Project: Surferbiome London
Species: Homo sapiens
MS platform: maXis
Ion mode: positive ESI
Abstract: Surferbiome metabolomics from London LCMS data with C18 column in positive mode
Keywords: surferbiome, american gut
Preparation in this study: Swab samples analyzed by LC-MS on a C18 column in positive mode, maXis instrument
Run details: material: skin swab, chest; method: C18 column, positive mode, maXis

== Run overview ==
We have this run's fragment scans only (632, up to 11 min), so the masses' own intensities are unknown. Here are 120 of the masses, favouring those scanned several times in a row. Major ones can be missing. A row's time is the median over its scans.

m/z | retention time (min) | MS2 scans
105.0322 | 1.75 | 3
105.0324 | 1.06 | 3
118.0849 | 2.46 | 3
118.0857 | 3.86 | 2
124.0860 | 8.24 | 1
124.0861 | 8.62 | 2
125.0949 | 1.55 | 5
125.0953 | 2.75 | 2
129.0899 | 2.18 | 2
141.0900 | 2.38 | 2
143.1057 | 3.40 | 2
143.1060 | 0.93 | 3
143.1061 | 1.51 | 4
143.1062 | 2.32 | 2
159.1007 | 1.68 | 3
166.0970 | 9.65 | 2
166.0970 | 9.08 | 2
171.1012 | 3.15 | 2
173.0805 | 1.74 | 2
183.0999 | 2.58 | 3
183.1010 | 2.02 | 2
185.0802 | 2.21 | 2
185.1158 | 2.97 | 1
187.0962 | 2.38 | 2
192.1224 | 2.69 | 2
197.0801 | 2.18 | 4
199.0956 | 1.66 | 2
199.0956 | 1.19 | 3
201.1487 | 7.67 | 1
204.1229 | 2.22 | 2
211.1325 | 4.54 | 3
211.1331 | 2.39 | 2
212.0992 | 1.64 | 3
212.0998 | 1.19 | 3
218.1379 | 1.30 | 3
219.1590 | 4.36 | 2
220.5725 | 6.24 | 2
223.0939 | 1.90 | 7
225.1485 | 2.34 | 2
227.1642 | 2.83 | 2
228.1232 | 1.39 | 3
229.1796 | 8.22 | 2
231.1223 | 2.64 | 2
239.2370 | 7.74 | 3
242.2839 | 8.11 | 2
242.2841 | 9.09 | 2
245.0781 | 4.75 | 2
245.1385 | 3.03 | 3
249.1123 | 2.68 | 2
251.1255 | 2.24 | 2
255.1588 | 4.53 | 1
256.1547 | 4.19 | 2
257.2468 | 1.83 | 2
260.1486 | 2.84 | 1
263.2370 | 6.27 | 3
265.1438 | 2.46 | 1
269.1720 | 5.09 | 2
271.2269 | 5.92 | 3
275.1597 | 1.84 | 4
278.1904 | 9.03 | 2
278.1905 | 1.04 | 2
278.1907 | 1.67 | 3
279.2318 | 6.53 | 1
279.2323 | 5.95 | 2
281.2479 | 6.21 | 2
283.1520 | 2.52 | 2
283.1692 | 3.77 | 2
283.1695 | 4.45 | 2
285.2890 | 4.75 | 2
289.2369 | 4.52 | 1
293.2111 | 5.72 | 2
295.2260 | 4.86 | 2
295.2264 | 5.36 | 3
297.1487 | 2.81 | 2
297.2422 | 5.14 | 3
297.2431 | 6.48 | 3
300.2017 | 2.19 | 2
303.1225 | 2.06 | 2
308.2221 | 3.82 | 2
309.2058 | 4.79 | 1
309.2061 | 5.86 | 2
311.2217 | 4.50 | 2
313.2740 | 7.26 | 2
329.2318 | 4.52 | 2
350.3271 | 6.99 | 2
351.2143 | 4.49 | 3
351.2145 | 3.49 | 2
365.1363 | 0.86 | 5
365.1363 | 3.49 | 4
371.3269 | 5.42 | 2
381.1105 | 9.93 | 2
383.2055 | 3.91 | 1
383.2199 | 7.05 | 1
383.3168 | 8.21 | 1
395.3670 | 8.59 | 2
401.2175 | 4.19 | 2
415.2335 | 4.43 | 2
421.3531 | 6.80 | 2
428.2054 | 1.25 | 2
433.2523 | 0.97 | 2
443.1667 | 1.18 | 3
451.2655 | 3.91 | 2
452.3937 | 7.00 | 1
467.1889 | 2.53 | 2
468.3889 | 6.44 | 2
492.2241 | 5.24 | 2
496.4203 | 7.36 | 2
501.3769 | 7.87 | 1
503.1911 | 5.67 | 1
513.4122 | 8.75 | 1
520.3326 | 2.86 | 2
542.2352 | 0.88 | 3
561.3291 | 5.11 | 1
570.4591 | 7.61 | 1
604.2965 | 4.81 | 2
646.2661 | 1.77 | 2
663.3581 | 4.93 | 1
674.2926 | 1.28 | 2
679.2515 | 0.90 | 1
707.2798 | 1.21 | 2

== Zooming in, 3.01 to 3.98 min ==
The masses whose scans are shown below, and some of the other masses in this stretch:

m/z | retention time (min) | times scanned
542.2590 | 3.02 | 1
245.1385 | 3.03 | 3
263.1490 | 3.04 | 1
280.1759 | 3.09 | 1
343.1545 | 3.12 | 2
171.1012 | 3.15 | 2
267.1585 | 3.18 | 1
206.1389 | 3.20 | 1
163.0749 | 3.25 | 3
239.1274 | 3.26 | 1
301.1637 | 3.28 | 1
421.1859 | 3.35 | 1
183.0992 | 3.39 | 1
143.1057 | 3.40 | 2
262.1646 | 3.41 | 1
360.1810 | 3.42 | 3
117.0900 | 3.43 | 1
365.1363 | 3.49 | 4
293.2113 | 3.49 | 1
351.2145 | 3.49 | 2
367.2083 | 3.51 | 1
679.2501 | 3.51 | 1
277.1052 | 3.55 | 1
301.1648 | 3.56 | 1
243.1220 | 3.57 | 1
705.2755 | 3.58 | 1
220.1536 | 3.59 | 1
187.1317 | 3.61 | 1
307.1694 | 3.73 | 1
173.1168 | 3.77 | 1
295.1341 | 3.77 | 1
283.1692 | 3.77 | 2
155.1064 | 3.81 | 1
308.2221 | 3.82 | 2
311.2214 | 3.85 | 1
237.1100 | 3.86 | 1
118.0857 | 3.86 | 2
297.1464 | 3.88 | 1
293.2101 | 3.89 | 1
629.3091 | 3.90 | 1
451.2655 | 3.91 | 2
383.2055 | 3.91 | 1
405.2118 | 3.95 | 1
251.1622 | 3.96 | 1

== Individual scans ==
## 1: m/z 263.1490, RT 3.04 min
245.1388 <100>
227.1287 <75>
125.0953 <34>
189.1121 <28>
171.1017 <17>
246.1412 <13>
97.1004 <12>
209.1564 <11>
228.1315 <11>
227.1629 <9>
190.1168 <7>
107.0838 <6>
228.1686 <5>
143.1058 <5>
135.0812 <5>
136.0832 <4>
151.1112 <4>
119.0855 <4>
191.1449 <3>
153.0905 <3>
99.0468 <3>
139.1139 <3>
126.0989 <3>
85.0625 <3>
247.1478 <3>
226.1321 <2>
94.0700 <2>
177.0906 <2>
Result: Probably MG 9:1;O2, C12H22O6, as [M+H]+.
Peaks:
- 97.1004 C7H13+
- 125.0953 C8H13O+
- 143.1058 C8H15O2+
- 171.1017 C9H15O3+ loss of C3H8O3
- 189.1121 C9H17O4+ loss of C3H6O2
- 245.1388 C12H21O5+ loss of H2O

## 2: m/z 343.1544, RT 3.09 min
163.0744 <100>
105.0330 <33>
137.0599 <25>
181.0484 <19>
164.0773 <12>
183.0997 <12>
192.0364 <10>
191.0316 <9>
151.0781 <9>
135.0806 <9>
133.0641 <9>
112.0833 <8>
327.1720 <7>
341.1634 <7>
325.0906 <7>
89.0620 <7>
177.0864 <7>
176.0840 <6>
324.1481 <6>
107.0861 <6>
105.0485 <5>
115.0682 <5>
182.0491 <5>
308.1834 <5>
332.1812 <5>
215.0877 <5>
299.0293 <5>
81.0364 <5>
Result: Tentatively Di(propylene glycol) dibenzoate, CC(COCC(C)OC(=O)c1ccccc1)OC(=O)c1ccccc1 or a related isomer (C20H22O5, [M+H]+).
Chance of each structure for C20H22O5 [M+H]+:
- Di(propylene glycol) dibenzoate, CC(COCC(C)OC(=O)c1ccccc1)OC(=O)c1ccccc1 (0.43)
- 3-(3-benzoyloxypropoxy)propyl benzoate, O=C(OCCCOCCCOC(=O)c1ccccc1)c1ccccc1 (0.07)
- 2-(2-benzoyloxypropoxy)propyl benzoate, CC(COC(=O)c1ccccc1)OCC(C)OC(=O)c1ccccc1 (0.05)
- none of these (0.45)
Peaks:
- 105.0330 C7H5O+
- 133.0641 C9H9O+
- 135.0806 C9H11O+
- 137.0599 C8H9O2+
- 163.0744 C10H11O2+
- 181.0484 C9H9O4+
- 183.0997 C10H15O3+

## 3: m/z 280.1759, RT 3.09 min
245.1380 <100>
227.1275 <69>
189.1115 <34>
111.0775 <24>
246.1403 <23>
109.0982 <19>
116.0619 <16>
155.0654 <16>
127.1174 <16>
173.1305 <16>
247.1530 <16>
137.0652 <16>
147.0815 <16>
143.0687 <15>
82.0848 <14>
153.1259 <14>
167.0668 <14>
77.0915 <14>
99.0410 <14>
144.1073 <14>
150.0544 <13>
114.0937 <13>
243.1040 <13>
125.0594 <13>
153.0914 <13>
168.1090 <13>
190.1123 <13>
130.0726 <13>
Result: Elutes with scan 1, and together they fit one molecule, C12H22O6, as [M+H]+ there and [M+NH4]+ here. The ion is then C12H26NO6+.

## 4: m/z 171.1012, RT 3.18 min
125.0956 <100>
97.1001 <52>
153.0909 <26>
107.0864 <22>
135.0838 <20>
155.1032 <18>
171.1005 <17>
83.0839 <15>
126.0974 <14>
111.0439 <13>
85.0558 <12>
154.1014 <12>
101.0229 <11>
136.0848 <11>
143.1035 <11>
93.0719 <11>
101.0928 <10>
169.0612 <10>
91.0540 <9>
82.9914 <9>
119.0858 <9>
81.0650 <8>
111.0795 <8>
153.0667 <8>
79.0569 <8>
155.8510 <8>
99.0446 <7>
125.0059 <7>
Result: Ion formula C9H15O3+; adduct and structure open. A better scan would help confirm this.
Chance of each structure:
- Azelaic acid, O=C(O)CCCCCCCC(=O)O as [M+H-H2O]+ (0.05)
- CC(=O)C1CC(C(=O)O)C1(C)C as [M+H]+ (0.05)
- 3,5-diethyloxane-2,6-dione, CCC1CC(CC)C(=O)OC1=O as [M+H]+ (0.03)
- none of these (0.87)
Peaks:
- 91.0540 C7H7+
- 97.1001 C7H13+ loss of C2H2O3
- 99.0446 C5H7O2+ loss of C4H8O
- 101.0229 C4H5O3+ loss of C5H10
- 111.0439 C6H7O2+ loss of C3H8O
- 111.0795 C7H11O+ loss of C2H4O2
- 125.0956 C8H13O+ loss of CH2O2
- 153.0909 C9H13O2+ loss of H2O
- 171.1005 precursor

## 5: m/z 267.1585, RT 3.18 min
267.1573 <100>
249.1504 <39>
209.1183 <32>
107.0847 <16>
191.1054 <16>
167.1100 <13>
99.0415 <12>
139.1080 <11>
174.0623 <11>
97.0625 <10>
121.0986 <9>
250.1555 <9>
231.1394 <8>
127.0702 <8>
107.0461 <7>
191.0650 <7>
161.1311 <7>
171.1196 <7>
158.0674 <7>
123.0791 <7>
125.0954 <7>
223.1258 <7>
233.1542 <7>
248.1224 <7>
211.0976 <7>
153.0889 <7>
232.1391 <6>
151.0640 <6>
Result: Ion formula probably C15H23O4+.

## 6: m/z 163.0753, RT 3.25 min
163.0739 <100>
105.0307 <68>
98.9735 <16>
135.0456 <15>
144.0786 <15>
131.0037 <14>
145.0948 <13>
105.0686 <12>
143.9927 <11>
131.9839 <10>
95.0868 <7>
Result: Ion formula probably C10H11O2+. A better scan would help confirm this. Much of the strong signal is not assigned to this ion.

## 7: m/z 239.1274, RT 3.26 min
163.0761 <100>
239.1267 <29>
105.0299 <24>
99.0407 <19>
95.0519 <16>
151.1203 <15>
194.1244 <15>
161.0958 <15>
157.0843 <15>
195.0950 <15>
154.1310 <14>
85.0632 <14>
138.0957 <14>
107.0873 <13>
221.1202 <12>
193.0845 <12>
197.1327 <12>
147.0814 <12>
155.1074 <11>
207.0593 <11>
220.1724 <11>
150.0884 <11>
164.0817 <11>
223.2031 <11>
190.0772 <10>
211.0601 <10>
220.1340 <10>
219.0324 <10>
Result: Ion formula C13H19O4+; adduct and structure open. A better scan would help confirm this.

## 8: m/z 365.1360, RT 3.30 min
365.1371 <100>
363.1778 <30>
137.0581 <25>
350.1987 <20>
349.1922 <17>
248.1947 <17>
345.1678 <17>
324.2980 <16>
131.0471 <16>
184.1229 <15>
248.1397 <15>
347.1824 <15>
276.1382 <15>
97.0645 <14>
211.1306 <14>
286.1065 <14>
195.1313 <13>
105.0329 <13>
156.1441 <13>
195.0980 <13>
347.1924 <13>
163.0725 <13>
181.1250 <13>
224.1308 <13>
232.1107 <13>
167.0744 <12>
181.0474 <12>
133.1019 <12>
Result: Ion formula probably C20H22NaO5+. This ion alone may not settle the call.

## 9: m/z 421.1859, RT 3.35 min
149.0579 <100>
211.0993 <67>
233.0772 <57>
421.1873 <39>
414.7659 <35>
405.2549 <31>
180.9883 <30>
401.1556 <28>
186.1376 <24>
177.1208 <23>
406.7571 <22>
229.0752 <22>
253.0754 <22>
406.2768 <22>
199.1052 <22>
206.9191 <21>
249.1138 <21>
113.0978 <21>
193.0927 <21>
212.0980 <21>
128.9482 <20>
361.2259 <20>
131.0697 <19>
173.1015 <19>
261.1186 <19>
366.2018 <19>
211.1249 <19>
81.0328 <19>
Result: Ion formula probably C22H29O8+. A better scan would help confirm this. Much of the strong signal is not assigned to this ion.

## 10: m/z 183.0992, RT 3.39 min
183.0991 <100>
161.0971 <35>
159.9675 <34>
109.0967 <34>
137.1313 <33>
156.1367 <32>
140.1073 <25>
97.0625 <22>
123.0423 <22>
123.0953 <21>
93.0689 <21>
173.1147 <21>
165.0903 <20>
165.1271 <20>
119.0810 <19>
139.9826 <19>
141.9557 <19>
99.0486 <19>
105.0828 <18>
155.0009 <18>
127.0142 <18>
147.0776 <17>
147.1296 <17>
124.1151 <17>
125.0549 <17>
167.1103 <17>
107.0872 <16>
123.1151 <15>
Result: Ion formula probably C6H11N6O+. A better scan would help confirm this. Much of the strong signal is not assigned to this ion.

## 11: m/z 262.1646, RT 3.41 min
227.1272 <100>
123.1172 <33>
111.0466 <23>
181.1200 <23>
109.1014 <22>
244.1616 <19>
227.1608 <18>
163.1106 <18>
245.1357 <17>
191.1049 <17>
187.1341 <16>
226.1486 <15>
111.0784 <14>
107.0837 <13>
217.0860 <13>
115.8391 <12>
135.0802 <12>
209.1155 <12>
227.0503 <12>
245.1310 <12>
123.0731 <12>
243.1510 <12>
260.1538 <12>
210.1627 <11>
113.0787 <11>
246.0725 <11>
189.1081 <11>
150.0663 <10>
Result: Ion formula probably C12H24NO5+.

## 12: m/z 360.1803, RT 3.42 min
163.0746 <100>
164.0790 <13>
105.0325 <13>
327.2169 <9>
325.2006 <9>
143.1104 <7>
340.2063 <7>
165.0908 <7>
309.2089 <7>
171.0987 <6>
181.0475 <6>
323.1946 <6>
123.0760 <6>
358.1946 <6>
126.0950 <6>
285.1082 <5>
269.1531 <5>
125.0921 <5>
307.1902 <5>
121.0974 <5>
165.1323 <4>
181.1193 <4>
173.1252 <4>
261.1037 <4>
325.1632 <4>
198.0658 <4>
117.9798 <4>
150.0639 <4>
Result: Ion formula probably C20H26NO5+.
Peaks:
- 105.0325 C7H5O+
- 163.0746 C10H11O2+
- 165.0908 C10H13O2+
- 269.1531 C18H21O2+ loss of C2H5NO3

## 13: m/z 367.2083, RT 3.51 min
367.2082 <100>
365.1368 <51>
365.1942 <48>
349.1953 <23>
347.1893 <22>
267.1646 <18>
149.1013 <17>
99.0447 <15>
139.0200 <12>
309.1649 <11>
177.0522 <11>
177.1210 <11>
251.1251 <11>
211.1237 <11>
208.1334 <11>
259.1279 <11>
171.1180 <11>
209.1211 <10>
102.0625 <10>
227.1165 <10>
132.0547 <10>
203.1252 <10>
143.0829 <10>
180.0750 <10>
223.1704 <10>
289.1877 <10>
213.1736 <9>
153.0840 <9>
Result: Ion formula probably C18H32NaO6+. A better scan would help confirm this.

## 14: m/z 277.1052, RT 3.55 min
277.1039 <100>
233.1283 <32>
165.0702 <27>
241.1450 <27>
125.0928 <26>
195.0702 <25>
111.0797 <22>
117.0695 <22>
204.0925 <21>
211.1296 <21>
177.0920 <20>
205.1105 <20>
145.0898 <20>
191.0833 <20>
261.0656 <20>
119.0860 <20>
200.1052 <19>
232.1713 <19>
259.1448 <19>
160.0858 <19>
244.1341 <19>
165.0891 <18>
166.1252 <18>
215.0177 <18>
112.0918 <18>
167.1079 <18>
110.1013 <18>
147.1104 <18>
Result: Ion formula probably C13H18NaO5+. This ion alone may not settle the call. Much of the strong signal is not assigned to this ion.

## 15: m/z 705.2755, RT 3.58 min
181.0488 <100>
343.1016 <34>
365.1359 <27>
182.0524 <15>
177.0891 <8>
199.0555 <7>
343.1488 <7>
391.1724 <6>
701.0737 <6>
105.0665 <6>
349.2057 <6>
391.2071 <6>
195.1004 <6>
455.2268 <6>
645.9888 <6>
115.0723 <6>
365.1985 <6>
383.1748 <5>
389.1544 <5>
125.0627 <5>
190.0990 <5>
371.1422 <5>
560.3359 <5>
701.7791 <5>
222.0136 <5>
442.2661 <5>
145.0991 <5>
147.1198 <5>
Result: C35H45O15+; most likely C35H44O15 as [M+H]+. No structure assigned. A better scan would help confirm this.
Chance of each structure for C35H44O15 [M+H]+:
- COc1cc(CC(CO)C(CO)Cc2ccc(OC3OC(COC(=O)c4cc(OC)c(O)c(OC)c4)C(O)C(O)C3O)c(OC)c2)ccc1O (in silico) (0.14)
- none of these (0.86)
Peaks:
- 181.0488 C9H9O4+
- 195.1004 C11H15O3+
- 343.1016 C15H19O9+
- 343.1488 C27H19+
- 365.1359 C22H21O5+
- 371.1422 C28H19O+
- 391.1724 C21H27O7+
- 455.2268 C23H35O9+

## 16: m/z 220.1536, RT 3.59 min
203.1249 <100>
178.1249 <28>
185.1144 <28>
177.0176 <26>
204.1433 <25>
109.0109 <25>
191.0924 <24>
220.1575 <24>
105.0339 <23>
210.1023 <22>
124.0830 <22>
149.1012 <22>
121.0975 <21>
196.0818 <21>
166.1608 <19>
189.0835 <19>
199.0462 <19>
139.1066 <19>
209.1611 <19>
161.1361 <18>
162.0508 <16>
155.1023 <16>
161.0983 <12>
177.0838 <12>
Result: Ion formula C10H22NO4+; adduct and structure open. A better scan would help confirm this. Much of the strong signal is not assigned to this ion.

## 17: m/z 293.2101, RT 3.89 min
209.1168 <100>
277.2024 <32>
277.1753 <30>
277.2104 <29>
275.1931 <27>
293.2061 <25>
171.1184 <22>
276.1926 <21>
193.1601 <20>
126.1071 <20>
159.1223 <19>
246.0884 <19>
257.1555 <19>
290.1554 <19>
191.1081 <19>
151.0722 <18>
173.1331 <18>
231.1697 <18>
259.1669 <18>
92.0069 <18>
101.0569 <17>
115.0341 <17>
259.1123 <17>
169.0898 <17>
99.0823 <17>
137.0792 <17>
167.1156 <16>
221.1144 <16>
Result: Ion formula probably C18H29O3+. A better scan would help confirm this. Much of the strong signal is not assigned to this ion.

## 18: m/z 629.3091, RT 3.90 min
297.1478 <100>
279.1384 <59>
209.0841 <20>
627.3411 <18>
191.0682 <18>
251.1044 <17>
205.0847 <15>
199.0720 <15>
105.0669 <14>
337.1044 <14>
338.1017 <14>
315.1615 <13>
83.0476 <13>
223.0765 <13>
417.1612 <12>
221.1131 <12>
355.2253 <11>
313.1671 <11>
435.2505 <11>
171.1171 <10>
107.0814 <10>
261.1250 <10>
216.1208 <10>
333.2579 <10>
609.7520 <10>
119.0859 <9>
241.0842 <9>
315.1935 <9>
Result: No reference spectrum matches. No formula scored well. By mass alone: 171.1171 C13H15+, 119.0859 C9H11+.

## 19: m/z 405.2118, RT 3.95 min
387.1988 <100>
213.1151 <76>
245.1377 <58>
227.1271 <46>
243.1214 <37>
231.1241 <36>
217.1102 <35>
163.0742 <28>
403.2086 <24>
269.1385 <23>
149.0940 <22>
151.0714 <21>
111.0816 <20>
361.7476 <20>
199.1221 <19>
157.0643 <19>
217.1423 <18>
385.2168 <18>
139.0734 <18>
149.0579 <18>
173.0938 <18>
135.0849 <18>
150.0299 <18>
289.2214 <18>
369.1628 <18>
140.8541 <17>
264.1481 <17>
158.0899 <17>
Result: Ion formula C19H33O9+; adduct and structure open. A better scan would help confirm this.

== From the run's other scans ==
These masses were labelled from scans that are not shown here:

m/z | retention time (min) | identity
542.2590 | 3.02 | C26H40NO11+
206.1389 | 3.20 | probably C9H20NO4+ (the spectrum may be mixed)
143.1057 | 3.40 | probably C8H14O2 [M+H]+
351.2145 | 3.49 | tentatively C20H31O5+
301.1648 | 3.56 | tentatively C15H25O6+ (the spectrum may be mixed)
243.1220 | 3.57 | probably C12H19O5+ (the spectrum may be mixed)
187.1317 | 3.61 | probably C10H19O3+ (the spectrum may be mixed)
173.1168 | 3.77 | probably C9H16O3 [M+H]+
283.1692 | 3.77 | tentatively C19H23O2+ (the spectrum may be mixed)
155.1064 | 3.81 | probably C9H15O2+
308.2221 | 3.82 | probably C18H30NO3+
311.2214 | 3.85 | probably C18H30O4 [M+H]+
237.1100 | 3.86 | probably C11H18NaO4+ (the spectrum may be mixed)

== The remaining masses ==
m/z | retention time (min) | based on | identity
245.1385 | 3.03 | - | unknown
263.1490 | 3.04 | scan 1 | likely MG 9:1;O2, C12H22O6 [M+H]+
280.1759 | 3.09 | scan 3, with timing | probably [M+NH4]+ of the molecule that gives 263.1490 (likely MG 9:1;O2)
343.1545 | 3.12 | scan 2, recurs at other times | tentatively Di(propylene glycol) dibenzoate or an isomer, C20H22O5 [M+H]+, usually a lab contaminant (perhaps background, or a peak's tail)
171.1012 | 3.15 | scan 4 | probably C9H15O3+
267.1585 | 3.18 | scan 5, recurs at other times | tentatively C15H23O4+ (perhaps background, or a peak's tail)
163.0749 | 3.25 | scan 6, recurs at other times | tentatively C10H11O2+ (the spectrum may be mixed) (perhaps background, or a peak's tail)
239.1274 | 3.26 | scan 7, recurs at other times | probably C13H19O4+ (perhaps background, or a peak's tail)
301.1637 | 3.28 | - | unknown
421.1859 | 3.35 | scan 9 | tentatively C22H29O8+ (the spectrum may be mixed)
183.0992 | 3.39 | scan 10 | tentatively C6H11N6O+ (the spectrum may be mixed)
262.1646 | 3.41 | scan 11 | tentatively C12H24NO5+
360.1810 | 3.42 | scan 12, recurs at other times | tentatively C20H26NO5+ (perhaps background, or a peak's tail)
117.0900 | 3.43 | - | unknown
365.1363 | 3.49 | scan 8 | tentatively C20H22NaO5+
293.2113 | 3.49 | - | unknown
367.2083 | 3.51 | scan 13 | tentatively C18H32NaO6+
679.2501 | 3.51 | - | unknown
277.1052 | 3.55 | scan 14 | tentatively C13H18NaO5+ (the spectrum may be mixed)
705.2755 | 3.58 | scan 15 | probably C35H44O15 [M+H]+
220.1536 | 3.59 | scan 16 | probably C10H22NO4+ (the spectrum may be mixed)
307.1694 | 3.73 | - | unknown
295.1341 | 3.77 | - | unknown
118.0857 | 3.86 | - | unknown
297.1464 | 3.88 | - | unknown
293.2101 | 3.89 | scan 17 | tentatively C18H29O3+ (the spectrum may be mixed)
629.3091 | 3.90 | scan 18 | unknown
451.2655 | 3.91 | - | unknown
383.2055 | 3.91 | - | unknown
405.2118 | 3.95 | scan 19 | probably C19H33O9+
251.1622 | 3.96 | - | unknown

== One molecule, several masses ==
- At 3.04 min, 2 masses probably come from one molecule, likely MG 9:1;O2 (C12H22O6): 263.1490 [M+H]+ and 280.1759 [M+NH4]+.